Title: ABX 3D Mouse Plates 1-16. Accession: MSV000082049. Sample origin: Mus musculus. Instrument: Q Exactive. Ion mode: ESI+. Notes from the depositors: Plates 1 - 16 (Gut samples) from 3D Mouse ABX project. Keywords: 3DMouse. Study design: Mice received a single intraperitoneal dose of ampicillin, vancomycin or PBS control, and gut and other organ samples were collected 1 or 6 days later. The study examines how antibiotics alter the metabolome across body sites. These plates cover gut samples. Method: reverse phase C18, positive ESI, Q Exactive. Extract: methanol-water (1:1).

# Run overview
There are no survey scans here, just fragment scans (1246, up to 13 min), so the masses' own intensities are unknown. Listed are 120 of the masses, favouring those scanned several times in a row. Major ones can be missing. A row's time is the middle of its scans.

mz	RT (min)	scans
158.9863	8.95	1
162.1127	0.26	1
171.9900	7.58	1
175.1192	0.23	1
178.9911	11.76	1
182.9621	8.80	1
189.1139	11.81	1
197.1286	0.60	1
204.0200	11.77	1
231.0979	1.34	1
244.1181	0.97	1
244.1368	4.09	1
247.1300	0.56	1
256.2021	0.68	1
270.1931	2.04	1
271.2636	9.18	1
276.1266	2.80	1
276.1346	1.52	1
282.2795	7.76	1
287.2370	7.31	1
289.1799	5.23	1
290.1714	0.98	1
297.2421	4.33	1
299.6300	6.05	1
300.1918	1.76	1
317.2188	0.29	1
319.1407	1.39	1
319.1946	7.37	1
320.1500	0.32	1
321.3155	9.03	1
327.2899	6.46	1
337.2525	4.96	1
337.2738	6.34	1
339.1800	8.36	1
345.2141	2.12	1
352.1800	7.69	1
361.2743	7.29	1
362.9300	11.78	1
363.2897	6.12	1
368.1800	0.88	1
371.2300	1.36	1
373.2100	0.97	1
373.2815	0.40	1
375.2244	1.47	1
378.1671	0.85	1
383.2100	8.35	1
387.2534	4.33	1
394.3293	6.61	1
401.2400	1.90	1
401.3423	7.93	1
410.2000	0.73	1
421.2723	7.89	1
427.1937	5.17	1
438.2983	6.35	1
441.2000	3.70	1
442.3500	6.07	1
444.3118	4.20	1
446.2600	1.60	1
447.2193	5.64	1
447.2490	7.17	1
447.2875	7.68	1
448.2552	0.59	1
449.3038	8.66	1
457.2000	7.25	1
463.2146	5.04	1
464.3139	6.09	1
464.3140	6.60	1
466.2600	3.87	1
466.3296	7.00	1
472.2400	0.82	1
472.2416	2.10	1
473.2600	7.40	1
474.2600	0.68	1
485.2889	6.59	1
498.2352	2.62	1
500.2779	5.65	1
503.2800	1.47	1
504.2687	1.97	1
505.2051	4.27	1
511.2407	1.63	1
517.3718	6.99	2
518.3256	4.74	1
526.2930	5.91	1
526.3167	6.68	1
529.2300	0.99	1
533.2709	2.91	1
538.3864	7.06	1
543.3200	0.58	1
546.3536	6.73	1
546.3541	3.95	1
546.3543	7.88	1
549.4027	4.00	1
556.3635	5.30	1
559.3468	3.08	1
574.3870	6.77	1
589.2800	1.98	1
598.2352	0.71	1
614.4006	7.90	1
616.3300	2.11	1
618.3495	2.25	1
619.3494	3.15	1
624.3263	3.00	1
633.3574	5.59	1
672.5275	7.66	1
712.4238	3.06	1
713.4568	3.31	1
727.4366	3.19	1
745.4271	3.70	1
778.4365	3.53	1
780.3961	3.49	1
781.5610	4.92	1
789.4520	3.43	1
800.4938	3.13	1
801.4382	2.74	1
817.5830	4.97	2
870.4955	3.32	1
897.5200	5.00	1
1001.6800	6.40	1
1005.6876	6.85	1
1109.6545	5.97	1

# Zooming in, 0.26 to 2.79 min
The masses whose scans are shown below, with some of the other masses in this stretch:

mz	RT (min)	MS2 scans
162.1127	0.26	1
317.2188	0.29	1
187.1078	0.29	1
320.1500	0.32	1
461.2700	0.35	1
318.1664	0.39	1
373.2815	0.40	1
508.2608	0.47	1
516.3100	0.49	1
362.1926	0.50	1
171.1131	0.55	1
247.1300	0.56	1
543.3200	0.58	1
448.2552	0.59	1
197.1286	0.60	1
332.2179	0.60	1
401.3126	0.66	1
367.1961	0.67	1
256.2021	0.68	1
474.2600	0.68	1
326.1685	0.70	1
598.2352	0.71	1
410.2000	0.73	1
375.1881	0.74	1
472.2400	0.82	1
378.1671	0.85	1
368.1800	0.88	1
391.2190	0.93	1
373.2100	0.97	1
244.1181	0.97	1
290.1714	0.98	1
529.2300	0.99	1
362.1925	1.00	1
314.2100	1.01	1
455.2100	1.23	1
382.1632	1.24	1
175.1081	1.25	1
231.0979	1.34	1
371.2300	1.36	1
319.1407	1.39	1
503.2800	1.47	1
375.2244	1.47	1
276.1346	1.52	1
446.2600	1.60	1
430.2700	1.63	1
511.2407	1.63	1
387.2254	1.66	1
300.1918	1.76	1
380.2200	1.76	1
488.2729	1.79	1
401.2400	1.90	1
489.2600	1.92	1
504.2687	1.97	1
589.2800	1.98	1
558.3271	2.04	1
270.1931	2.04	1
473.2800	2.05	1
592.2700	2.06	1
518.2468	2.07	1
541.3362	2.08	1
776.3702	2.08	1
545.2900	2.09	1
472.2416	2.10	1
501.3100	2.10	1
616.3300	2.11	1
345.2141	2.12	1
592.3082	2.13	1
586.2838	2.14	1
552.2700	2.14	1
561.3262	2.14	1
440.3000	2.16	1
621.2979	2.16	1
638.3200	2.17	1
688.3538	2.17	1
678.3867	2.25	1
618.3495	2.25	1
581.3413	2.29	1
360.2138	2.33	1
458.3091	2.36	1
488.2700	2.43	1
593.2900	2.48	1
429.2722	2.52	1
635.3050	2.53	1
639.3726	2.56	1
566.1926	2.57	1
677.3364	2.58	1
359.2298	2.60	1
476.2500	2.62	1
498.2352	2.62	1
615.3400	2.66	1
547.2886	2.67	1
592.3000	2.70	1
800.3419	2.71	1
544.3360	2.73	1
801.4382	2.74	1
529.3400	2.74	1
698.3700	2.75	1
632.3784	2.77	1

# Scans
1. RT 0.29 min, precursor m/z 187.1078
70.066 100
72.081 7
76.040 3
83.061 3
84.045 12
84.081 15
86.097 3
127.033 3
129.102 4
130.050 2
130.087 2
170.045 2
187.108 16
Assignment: C8H15N2O3+; most likely C8H14N2O3 as [M+H]+. No structure assigned. Confidence 0.85. Class: Carboxylic acids and derivatives.
Peaks: 70.066 C4H8N+; 72.081 C4H10N+; 84.045 C4H6NO+; 84.081 C5H10N+; 187.108 precursor
Chance of each structure for C8H14N2O3 [M+H]+: H-pro-ala-oh, CC(NC(=O)C1CCCN1)C(=O)O, p=38%; not listed, p=62%

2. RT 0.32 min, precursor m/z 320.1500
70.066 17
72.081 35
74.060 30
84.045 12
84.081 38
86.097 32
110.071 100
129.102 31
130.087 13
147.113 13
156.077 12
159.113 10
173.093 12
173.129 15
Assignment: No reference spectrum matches. No formula scored well. Low-mass fragments fit 173.129 C8H17N2O2+, 173.093 C7H13N2O3+, 159.113 C7H15N2O2+, 156.077 C6H10N3O2+, 147.113 C6H15N2O2+, 130.087 C6H12NO2+, 110.071 C5H8N3+, 86.097 C5H12N+, 84.081 C5H10N+, 84.045 C4H6NO+, 74.060 C3H8NO+, 72.081 C4H10N+, 70.066 C4H8N+. Often a marker: 110.071 (histidine immonium), 86.097 (leucine or isoleucine immonium), 84.081 (lysine or pipecolate immonium); isomers are possible.

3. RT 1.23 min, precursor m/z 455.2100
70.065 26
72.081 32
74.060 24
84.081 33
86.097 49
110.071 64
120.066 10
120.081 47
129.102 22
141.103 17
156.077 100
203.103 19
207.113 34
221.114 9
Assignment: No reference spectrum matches. Tentative formulas, best first: C15H31N6O10+ 0.43. Low-mass fragments fit 156.077 C6H10N3O2+, 141.103 C7H13N2O+, 120.081 C8H10N+, 120.066 C4H10NO3+, 110.071 C5H8N3+, 86.097 C5H12N+, 84.081 C5H10N+, 74.060 C3H8NO+, 72.081 C4H10N+, 70.065 C4H8N+. Often a marker: 120.081 (phenylalanine immonium), 110.071 (histidine immonium), 86.097 (leucine or isoleucine immonium); isomers are possible.

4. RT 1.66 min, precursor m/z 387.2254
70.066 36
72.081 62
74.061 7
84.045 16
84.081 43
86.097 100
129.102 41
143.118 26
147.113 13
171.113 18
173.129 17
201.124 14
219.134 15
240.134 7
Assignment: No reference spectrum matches. No formula scored well. Low-mass fragments fit 173.129 C8H17N2O2+, 171.113 C8H15N2O2+, 147.113 C6H15N2O2+, 143.118 C7H15N2O+, 86.097 C5H12N+, 84.081 C5H10N+, 84.045 C4H6NO+, 74.061 C3H8NO+, 72.081 C4H10N+, 70.066 C4H8N+. Often a marker: 86.097 (leucine or isoleucine immonium), 84.081 (lysine or pipecolate immonium), 84.045 (glutamate or glutamine fragment); isomers are possible.

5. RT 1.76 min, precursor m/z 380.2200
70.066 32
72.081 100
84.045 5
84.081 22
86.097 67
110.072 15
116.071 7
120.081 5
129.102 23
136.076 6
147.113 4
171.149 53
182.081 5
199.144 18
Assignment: [M+H]+ of C19H29N3O5; a weak lead is Val-Val-Tyr, CC(C)C(N)C(=O)NC(C(=O)NC(Cc1ccc(O)cc1)C(=O)O)C(C)C or something close to it. Confidence 0.56. Class: Polypeptides.
Peaks: 70.066 C4H8N+; 72.081 C4H10N+; 84.045 C4H6NO+; 84.081 C5H10N+; 86.097 C5H12N+; 110.072 C5H8N3+; 116.071 C5H10NO2+; 120.081 C8H10N+; 136.076 C8H10NO+; 171.149 C9H19N2O+; 182.081 C9H12NO3+; 199.144 C10H19N2O2+

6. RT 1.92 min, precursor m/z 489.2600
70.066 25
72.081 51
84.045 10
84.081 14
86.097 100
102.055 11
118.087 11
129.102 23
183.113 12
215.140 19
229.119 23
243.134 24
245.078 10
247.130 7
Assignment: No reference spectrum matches. Tentative formulas, best first: C26H37N2O7+ 0.61. Under C26H37N2O7+: fragment formulas: 247.130 C10H19N2O5+, 245.078 C9H13N2O6+, 243.134 C11H19N2O4+, 229.119 C10H17N2O4+, 215.140 C10H19N2O3+, 183.113 C9H15N2O2+, 118.087 C5H12NO2+, 102.055 C4H8NO2+, 86.097 C5H12N+, 84.081 C5H10N+, 84.045 C4H6NO+, 72.081 C4H10N+, 70.066 C4H8N+.

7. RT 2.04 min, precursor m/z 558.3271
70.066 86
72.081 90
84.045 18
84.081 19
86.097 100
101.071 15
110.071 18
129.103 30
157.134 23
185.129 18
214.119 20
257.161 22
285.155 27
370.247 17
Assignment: Ion formula probably C24H44N7O8+. The call may need more than this one scan. Confidence 0.55.
Peaks: 70.066 C4H8N+; 72.081 C4H10N+; 84.045 C4H6NO+; 84.081 C5H10N+; 86.097 C5H12N+; 101.071 C4H9N2O+; 110.071 C5H8N3+; 157.134 C8H17N2O+; 185.129 C9H17N2O2+; 214.119 C9H16N3O3+; 257.161 C11H21N4O3+; 285.155 C11H25O8+; 370.247 C17H32N5O4+

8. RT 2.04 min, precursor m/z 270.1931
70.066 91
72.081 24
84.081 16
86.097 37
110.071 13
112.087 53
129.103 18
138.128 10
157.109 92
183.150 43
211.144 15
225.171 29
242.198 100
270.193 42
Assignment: Ion formula probably C12H24N5O2+. Confidence 0.82. Class: Carboxylic acids and derivatives.
Peaks: 70.066 C4H8N+; 72.081 C4H10N+; 84.081 C5H10N+; 86.097 C5H12N+; 110.071 C5H8N3+; 112.087 C5H10N3+; 138.128 C9H16N+; 157.109 C6H13N4O+; 183.150 C10H19N2O+ loss of C2H5N3O; 211.144 C11H19N2O2+ loss of CH5N3; 225.171 C11H21N4O+ loss of CH3NO; 242.198 C11H24N5O+ loss of CO; 270.193 precursor

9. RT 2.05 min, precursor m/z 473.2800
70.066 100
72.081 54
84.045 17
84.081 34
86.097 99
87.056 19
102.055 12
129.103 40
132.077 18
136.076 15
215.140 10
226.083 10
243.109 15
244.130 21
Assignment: Ion formula probably C21H38N5O7+. What was isolated is the M+1 isotope of that ion. Confidence 0.63.

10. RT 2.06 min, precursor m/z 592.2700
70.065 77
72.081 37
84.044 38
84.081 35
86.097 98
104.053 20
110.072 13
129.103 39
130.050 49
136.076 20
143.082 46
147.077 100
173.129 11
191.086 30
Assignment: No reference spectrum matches. No formula scored well. Low-mass fragments fit 173.129 C8H17N2O2+, 147.077 C5H11N2O3+, 143.082 C6H11N2O2+, 136.076 C8H10NO+, 130.050 C5H8NO3+, 86.097 C5H12N+, 84.081 C5H10N+, 84.044 C4H6NO+, 72.081 C4H10N+, 70.065 C4H8N+. Often a marker: 136.076 (tyrosine immonium), 86.097 (leucine or isoleucine immonium), 84.081 (lysine or pipecolate immonium); isomers are possible.

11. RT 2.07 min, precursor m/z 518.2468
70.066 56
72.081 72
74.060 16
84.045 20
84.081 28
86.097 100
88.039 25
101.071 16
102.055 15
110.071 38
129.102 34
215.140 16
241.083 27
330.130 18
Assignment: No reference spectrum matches. Tentative formulas, best first: C21H36N5O10+ 0.12. Low-mass fragments fit 110.071 C5H8N3+, 102.055 C4H8NO2+, 101.071 C4H9N2O+, 88.039 C3H6NO2+, 86.097 C5H12N+, 84.081 C5H10N+, 84.045 C4H6NO+, 74.060 C3H8NO+, 72.081 C4H10N+, 70.066 C4H8N+. Often a marker: 110.071 (histidine immonium), 86.097 (leucine or isoleucine immonium), 84.081 (lysine or pipecolate immonium); isomers are possible.

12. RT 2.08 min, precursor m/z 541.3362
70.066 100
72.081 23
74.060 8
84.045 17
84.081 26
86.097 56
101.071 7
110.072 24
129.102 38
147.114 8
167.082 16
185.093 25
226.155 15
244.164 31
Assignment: Ion formula probably C25H45N6O7+. Confidence 0.88.
Peaks: 70.066 C4H8N+; 72.081 C4H10N+; 74.060 C3H8NO+; 84.045 C4H6NO+; 84.081 C5H10N+; 86.097 C5H12N+; 101.071 C4H9N2O+; 110.072 C5H8N3+; 147.114 C6H15N2O2+; 167.082 C8H11N2O2+; 185.093 C8H13N2O3+; 226.155 C11H20N3O2+

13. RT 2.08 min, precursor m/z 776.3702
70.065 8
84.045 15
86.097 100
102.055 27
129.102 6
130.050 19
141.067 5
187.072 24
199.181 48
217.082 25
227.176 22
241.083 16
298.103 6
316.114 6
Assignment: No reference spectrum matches. No formula scored well. Low-mass fragments fit 130.050 C5H8NO3+, 102.055 C4H8NO2+, 86.097 C5H12N+, 84.045 C4H6NO+, 70.065 C4H8N+. Often a marker: 86.097 (leucine or isoleucine immonium), 84.045 (glutamate or glutamine fragment); isomers are possible.

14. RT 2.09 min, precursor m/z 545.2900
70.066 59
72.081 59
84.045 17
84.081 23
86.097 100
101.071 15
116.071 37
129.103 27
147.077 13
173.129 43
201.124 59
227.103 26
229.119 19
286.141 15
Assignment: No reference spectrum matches. No formula scored well. Low-mass fragments fit 173.129 C8H17N2O2+, 147.077 C5H11N2O3+, 116.071 C5H10NO2+, 101.071 C4H9N2O+, 86.097 C5H12N+, 84.081 C5H10N+, 84.045 C4H6NO+, 72.081 C4H10N+, 70.066 C4H8N+. Often a marker: 86.097 (leucine or isoleucine immonium), 84.081 (lysine or pipecolate immonium), 84.045 (glutamate or glutamine fragment); isomers are possible.

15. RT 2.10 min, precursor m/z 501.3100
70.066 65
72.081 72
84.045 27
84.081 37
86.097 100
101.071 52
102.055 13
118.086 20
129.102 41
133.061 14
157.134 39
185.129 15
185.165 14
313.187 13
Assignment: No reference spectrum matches. No formula scored well. Low-mass fragments fit 157.134 C8H17N2O+, 118.086 C5H12NO2+, 102.055 C4H8NO2+, 101.071 C4H9N2O+, 86.097 C5H12N+, 84.081 C5H10N+, 84.045 C4H6NO+, 72.081 C4H10N+, 70.066 C4H8N+. Often a marker: 86.097 (leucine or isoleucine immonium), 84.081 (lysine or pipecolate immonium), 84.045 (glutamate or glutamine fragment); isomers are possible.

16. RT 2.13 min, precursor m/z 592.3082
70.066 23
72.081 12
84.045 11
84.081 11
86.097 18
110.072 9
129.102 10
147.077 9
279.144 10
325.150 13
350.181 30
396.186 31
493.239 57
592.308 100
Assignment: Ion formula probably C25H43N7NaO8+. Confidence 0.59.
Peaks: 70.066 C4H8N+; 72.081 C4H10N+; 84.045 C4H6NO+; 84.081 C5H10N+; 86.097 C5H12N+; 110.072 C5H8N3+; 147.077 C5H11N2O3+; 325.150 C12H22N4NaO5+; 493.239 C20H34N6NaO7+ loss of C5H9NO; 592.308 precursor

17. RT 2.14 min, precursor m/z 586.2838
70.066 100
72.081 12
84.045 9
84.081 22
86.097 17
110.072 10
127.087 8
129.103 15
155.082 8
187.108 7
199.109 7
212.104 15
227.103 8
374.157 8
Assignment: Ion formula probably C24H40N7O10+. The call may need more than this one scan. Confidence 0.62.
Peaks: 70.066 C4H8N+; 72.081 C4H10N+; 84.045 C4H6NO+; 84.081 C5H10N+; 86.097 C5H12N+; 110.072 C5H8N3+; 127.087 C6H11N2O+; 155.082 C7H11N2O2+; 187.108 C8H15N2O3+; 199.109 C9H15N2O3+; 212.104 C9H14N3O3+; 227.103 C10H15N2O4+; 374.157 C15H24N3O8+

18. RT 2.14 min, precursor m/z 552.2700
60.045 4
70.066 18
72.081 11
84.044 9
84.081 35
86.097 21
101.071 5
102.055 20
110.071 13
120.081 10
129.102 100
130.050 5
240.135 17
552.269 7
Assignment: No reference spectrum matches. No formula scored well. Low-mass fragments fit 130.050 C5H8NO3+, 120.081 C8H10N+, 110.071 C5H8N3+, 102.055 C4H8NO2+, 86.097 C5H12N+, 84.081 C5H10N+, 84.044 C4H6NO+, 72.081 C4H10N+, 70.066 C4H8N+. Often a marker: 86.097 (leucine or isoleucine immonium), 84.081 (lysine or pipecolate immonium), 70.066 (proline immonium); isomers are possible.

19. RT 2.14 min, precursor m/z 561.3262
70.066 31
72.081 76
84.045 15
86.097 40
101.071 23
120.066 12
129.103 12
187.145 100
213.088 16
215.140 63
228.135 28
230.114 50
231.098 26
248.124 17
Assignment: C24H45N6O9+; most likely C24H44N6O9 as [M+H]+. No structure assigned. Confidence 0.72.
Peaks: 70.066 C4H8N+; 72.081 C4H10N+; 84.045 C4H6NO+; 86.097 C5H12N+; 101.071 C4H9N2O+; 120.066 C4H10NO3+; 187.145 C9H19N2O2+; 215.140 C10H19N2O3+; 228.135 C10H18N3O3+; 230.114 C9H16N3O4+; 231.098 C9H15N2O5+; 248.124 C9H18N3O5+

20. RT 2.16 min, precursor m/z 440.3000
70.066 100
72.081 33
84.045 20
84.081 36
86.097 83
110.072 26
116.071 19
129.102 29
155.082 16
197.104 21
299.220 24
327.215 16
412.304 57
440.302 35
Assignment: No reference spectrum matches. No formula scored well. Precursor loses CO to 412.304. Low-mass fragments fit 155.082 C7H11N2O2+, 116.071 C5H10NO2+, 110.072 C5H8N3+, 86.097 C5H12N+, 84.081 C5H10N+, 84.045 C4H6NO+, 72.081 C4H10N+, 70.066 C4H8N+. Often a marker: 110.072 (histidine immonium), 86.097 (leucine or isoleucine immonium), 84.081 (lysine or pipecolate immonium); isomers are possible.

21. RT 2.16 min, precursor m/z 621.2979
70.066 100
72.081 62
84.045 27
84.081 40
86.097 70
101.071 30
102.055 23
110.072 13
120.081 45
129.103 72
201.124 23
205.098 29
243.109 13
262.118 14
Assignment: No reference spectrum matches. Tentative formulas, best first: C26H45N4O13+ 0.15. Low-mass fragments fit 120.081 C8H10N+, 110.072 C5H8N3+, 102.055 C4H8NO2+, 101.071 C4H9N2O+, 86.097 C5H12N+, 84.081 C5H10N+, 84.045 C4H6NO+, 72.081 C4H10N+, 70.066 C4H8N+. Often a marker: 120.081 (phenylalanine immonium), 86.097 (leucine or isoleucine immonium), 84.081 (lysine or pipecolate immonium); isomers are possible.

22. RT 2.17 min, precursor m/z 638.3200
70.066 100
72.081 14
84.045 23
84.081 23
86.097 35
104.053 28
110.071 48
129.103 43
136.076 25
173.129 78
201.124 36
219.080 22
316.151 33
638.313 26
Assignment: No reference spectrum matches. No formula scored well. Low-mass fragments fit 173.129 C8H17N2O2+, 136.076 C8H10NO+, 110.071 C5H8N3+, 86.097 C5H12N+, 84.081 C5H10N+, 84.045 C4H6NO+, 72.081 C4H10N+, 70.066 C4H8N+. Often a marker: 136.076 (tyrosine immonium), 110.071 (histidine immonium), 86.097 (leucine or isoleucine immonium); isomers are possible.

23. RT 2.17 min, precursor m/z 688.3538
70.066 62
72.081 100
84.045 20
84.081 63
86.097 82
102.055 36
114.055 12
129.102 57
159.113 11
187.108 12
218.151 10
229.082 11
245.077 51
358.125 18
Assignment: Ion formula probably C29H50N7O12+. Confidence 0.62.
Peaks: 70.066 C4H8N+; 72.081 C4H10N+; 84.045 C4H6NO+; 84.081 C5H10N+; 86.097 C5H12N+; 102.055 C4H8NO2+; 114.055 C5H8NO2+; 159.113 C7H15N2O2+; 187.108 C8H15N2O3+; 218.151 C9H20N3O3+; 229.082 C9H13N2O5+; 245.077 C9H13N2O6+

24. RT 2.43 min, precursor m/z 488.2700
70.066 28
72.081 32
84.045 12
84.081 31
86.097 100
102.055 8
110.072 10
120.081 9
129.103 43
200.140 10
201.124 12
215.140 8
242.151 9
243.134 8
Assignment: Ion formula probably C21H38N5O8+. Confidence 0.68.
Peaks: 70.066 C4H8N+; 72.081 C4H10N+; 84.045 C4H6NO+; 84.081 C5H10N+; 86.097 C5H12N+; 102.055 C4H8NO2+; 110.072 C5H8N3+; 120.081 C8H10N+; 200.140 C9H18N3O2+; 201.124 C9H17N2O3+; 215.140 C10H19N2O3+; 242.151 C11H20N3O3+; 243.134 C11H19N2O4+

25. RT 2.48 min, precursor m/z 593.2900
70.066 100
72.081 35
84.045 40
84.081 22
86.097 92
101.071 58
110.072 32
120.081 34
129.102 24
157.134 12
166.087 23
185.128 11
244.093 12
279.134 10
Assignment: C27H41N6O9+; most likely C27H40N6O9 as [M+H]+. No structure assigned. Confidence 0.96. Class: Polypeptides.
Peaks: 70.066 C4H8N+; 72.081 C4H10N+; 84.045 C4H6NO+; 84.081 C5H10N+; 86.097 C5H12N+; 101.071 C4H9N2O+; 110.072 C5H8N3+; 120.081 C8H10N+; 157.134 C8H17N2O+; 166.087 C9H12NO2+; 185.128 C9H17N2O2+; 244.093 C9H14N3O5+; 279.134 C14H19N2O4+
Chance of each structure for C27H40N6O9 [M+H]+: CC(C)CC(N)C(=O)NC(C)C(=O)NC(CCC(N)=O)C(=O)NC(CC(=O)O)C(=O)NC(Cc1ccccc1)C(=O)O (in silico), p=15%; not listed, p=85%

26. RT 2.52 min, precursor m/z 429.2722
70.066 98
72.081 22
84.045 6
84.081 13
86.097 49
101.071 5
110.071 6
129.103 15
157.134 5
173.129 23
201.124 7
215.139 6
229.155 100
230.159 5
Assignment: C20H37N4O6+; most likely C20H36N4O6 as [M+H]+. No structure assigned. Confidence 0.99.
Peaks: 70.066 C4H8N+; 72.081 C4H10N+; 84.045 C4H6NO+; 84.081 C5H10N+; 86.097 C5H12N+; 101.071 C4H9N2O+; 110.071 C5H8N3+; 157.134 C8H17N2O+; 173.129 C8H17N2O2+; 201.124 C9H17N2O3+; 215.139 C10H19N2O3+; 229.155 C11H21N2O3+
Chance of each structure for C20H36N4O6 [M+H]+: CCC(C)C(NC(=O)C1CCCN1C(=O)C(NC(=O)C(N)C(C)O)C(C)C)C(=O)O (in silico), p=9%; CC(C)CC(NC(=O)C1CCCN1C(=O)C(NC(=O)C(N)C(C)O)C(C)C)C(=O)O (in silico), p=3%; not listed, p=88%

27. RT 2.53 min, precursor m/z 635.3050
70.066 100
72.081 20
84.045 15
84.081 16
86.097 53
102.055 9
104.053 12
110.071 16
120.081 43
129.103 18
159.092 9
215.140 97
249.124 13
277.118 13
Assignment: The ion is C29H43N6O10+. Confidence 0.92.
Peaks: 70.066 C4H8N+; 72.081 C4H10N+; 84.045 C4H6NO+; 84.081 C5H10N+; 86.097 C5H12N+; 102.055 C4H8NO2+; 110.071 C5H8N3+; 120.081 C8H10N+; 159.092 C10H11N2+; 215.140 C10H19N2O3+; 249.124 C13H17N2O3+; 277.118 C14H17N2O4+

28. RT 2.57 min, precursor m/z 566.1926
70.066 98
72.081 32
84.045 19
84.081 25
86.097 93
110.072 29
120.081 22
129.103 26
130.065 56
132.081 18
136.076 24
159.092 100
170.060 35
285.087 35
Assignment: C24H32N5O9S+; most likely C24H31N5O9S as [M+H]+. No structure assigned. Confidence 0.97. Class: Polypeptides.
Peaks: 70.066 C4H8N+; 72.081 C4H10N+; 84.045 C4H6NO+; 84.081 C5H10N+; 86.097 C5H12N+; 110.072 C5H8N3+; 120.081 C8H10N+; 130.065 C9H8N+; 132.081 C9H10N+; 136.076 C8H10NO+; 159.092 C10H11N2+
Chance of each structure for C24H31N5O9S [M+H]+: CSCCC(NC(=O)C(CC(=O)O)NC(=O)C(CC(=O)O)NC(=O)C(N)Cc1c[nH]c2ccccc12)C(=O)O (in silico), p=22%; not listed, p=78%

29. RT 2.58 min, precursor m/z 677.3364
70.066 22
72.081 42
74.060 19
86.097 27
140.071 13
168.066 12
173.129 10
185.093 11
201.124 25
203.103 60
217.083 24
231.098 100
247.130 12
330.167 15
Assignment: C28H49N6O13+; most likely C28H48N6O13 as [M+H]+. No structure assigned. Confidence 0.99. Class: Carboxylic acids and derivatives.
Peaks: 70.066 C4H8N+; 72.081 C4H10N+; 74.060 C3H8NO+; 86.097 C5H12N+; 140.071 C7H10NO2+; 168.066 C8H10NO3+; 173.129 C8H17N2O2+; 185.093 C8H13N2O3+; 201.124 C9H17N2O3+; 203.103 C8H15N2O4+; 217.083 C8H13N2O5+; 231.098 C9H15N2O5+; 330.167 C14H24N3O6+
Chance of each structure for C28H48N6O13 [M+H]+: CC(C)CC(NC(=O)C(CC(=O)O)NC(=O)C(NC(=O)C(NC(=O)C(CCC(=O)O)NC(=O)C(N)C(C)O)C(C)C)C(C)O)C(=O)O (in silico), p=14%; not listed, p=86%

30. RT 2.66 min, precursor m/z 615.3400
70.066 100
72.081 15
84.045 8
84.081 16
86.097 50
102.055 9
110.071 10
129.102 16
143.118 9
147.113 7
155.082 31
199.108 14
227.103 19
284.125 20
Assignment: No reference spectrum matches. No formula scored well. Low-mass fragments fit 155.082 C7H11N2O2+, 147.113 C6H15N2O2+, 143.118 C7H15N2O+, 110.071 C5H8N3+, 102.055 C4H8NO2+, 86.097 C5H12N+, 84.081 C5H10N+, 84.045 C4H6NO+, 72.081 C4H10N+, 70.066 C4H8N+. Often a marker: 86.097 (leucine or isoleucine immonium), 84.081 (lysine or pipecolate immonium), 70.066 (proline immonium); isomers are possible.

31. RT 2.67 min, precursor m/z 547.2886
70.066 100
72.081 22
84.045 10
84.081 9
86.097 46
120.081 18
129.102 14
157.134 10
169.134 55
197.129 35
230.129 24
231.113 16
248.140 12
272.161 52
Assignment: C26H39N6O7+; most likely C26H38N6O7 as [M+H]+. No structure assigned. Confidence 0.92.
Peaks: 70.066 C4H8N+; 72.081 C4H10N+; 84.045 C4H6NO+; 84.081 C5H10N+; 86.097 C5H12N+; 120.081 C8H10N+; 157.134 C8H17N2O+; 169.134 C9H17N2O+; 197.129 C10H17N2O2+; 230.129 C13H16N3O+; 231.113 C13H15N2O2+; 248.140 C13H18N3O2+; 272.161 C12H22N3O4+
Chance of each structure for C26H38N6O7 [M+H]+: CC(C)C(NC(=O)C1CCCN1C(=O)C(Cc1ccccc1)NC(=O)C(N)CCC(N)=O)C(=O)NCC(=O)O (in silico), p=22%; not listed, p=78%

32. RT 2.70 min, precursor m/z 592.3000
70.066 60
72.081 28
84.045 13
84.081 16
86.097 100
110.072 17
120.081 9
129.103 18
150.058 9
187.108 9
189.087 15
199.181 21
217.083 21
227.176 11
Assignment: C25H46N5O9S+; most likely C25H45N5O9S as [M+H]+. No structure assigned. Confidence 0.98. Class: Polypeptides.
Peaks: 70.066 C4H8N+; 72.081 C4H10N+; 84.045 C4H6NO+; 84.081 C5H10N+; 86.097 C5H12N+; 110.072 C5H8N3+; 120.081 C8H10N+; 150.058 C5H12NO2S+; 187.108 C8H15N2O3+; 189.087 C7H13N2O4+; 199.181 C11H23N2O+; 217.083 C8H13N2O5+; 227.176 C12H23N2O2+

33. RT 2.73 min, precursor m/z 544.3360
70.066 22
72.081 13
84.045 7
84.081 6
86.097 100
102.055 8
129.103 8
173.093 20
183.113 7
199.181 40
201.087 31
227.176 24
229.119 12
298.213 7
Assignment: C25H46N5O8+; most likely C25H45N5O8 as [M+H]+. No structure assigned. Confidence 0.91.
Peaks: 70.066 C4H8N+; 72.081 C4H10N+; 84.045 C4H6NO+; 84.081 C5H10N+; 86.097 C5H12N+; 102.055 C4H8NO2+; 173.093 C7H13N2O3+; 183.113 C9H15N2O2+; 199.181 C11H23N2O+; 201.087 C8H13N2O4+; 227.176 C12H23N2O2+; 229.119 C10H17N2O4+; 298.213 C15H28N3O3+

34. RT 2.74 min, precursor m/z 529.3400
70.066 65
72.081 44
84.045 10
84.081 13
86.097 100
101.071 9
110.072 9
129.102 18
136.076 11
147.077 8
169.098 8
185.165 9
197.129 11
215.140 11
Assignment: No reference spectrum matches. No formula scored well. Low-mass fragments fit 169.098 C8H13N2O2+, 147.077 C5H11N2O3+, 136.076 C8H10NO+, 110.072 C5H8N3+, 101.071 C4H9N2O+, 86.097 C5H12N+, 84.081 C5H10N+, 84.045 C4H6NO+, 72.081 C4H10N+, 70.066 C4H8N+. Often a marker: 86.097 (leucine or isoleucine immonium), 70.066 (proline immonium); isomers are possible.

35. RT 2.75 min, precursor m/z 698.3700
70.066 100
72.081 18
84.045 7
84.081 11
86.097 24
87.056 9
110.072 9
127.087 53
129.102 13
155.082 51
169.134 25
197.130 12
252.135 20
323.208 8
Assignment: The ion is C31H52N7O11+. Confidence 0.91. Class: Polypeptides.
Peaks: 70.066 C4H8N+; 72.081 C4H10N+; 84.045 C4H6NO+; 84.081 C5H10N+; 86.097 C5H12N+; 87.056 C3H7N2O+; 110.072 C5H8N3+; 127.087 C6H11N2O+; 155.082 C7H11N2O2+; 169.134 C9H17N2O+; 197.130 C10H17N2O2+; 252.135 C12H18N3O3+

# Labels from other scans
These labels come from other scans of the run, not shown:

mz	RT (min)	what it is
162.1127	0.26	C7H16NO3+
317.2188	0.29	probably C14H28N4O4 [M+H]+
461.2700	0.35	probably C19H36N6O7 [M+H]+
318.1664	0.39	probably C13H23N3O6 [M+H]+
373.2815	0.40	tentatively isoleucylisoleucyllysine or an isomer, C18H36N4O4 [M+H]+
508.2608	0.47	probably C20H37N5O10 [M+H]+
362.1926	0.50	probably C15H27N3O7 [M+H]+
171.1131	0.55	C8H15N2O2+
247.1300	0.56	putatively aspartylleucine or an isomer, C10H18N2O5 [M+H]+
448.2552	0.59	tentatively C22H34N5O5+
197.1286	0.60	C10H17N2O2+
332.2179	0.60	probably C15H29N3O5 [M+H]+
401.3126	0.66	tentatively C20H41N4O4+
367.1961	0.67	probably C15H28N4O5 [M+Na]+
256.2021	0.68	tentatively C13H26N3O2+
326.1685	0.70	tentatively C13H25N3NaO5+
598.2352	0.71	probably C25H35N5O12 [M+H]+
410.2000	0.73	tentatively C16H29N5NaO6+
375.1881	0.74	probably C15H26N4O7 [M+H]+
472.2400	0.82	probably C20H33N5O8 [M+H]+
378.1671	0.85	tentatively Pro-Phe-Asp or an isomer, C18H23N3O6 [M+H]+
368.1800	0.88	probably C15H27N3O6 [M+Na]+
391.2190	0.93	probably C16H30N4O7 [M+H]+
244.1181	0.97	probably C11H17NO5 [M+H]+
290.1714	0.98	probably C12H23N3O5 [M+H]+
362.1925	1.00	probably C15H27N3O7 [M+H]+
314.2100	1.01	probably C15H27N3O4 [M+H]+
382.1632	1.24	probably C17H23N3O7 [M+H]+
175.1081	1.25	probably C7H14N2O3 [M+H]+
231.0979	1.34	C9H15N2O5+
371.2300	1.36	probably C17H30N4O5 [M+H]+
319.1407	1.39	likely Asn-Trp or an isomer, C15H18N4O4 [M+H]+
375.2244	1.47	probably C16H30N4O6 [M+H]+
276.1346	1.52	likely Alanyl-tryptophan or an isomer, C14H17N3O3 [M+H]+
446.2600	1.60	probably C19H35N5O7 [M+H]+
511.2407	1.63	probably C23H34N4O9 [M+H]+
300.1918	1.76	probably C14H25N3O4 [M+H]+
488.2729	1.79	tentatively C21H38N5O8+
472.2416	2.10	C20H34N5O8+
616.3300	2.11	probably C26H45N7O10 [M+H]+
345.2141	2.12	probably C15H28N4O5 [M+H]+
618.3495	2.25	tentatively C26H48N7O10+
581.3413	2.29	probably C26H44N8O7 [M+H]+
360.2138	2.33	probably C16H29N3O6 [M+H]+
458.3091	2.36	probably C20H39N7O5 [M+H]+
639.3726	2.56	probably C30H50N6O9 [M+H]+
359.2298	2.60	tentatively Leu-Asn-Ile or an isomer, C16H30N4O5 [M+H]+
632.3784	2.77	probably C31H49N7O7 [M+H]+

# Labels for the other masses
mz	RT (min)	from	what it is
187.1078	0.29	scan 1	probably C8H14N2O3 [M+H]+
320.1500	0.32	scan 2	unassigned
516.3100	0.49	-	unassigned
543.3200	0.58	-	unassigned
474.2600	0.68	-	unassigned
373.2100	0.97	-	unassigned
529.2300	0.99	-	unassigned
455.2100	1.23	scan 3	unassigned
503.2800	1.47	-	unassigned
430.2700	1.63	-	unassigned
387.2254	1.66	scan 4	unassigned
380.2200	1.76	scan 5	tentatively Val-Val-Tyr or an isomer, C19H29N3O5 [M+H]+
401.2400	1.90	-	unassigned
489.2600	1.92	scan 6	unassigned
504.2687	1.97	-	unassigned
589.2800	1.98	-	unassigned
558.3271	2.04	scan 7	tentatively C24H44N7O8+
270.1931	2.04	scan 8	tentatively C12H24N5O2+
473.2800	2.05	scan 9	perhaps an isotope peak of C21H38N5O7+
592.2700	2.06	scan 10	unassigned
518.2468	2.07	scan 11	unassigned
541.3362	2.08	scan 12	tentatively C25H45N6O7+
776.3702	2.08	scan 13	unassigned
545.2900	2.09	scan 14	unassigned
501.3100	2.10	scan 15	unassigned
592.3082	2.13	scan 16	tentatively C25H43N7NaO8+
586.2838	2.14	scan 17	tentatively C24H40N7O10+
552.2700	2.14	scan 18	unassigned
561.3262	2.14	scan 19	probably C24H44N6O9 [M+H]+
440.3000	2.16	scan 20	unassigned
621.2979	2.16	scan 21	unassigned
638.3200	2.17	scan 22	unassigned
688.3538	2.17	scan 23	tentatively C29H50N7O12+
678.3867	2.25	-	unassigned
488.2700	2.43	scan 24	tentatively C21H38N5O8+
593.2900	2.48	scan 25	probably C27H40N6O9 [M+H]+
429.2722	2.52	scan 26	probably C20H36N4O6 [M+H]+
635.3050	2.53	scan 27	C29H43N6O10+
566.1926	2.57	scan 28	probably C24H31N5O9S [M+H]+
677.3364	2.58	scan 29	probably C28H48N6O13 [M+H]+
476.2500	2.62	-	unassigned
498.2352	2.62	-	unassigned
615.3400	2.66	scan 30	unassigned
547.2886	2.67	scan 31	probably C26H38N6O7 [M+H]+
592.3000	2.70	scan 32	probably C25H45N5O9S [M+H]+
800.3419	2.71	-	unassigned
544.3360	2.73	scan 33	probably C25H45N5O8 [M+H]+
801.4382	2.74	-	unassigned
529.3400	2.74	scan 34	unassigned
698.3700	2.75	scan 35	C31H52N7O11+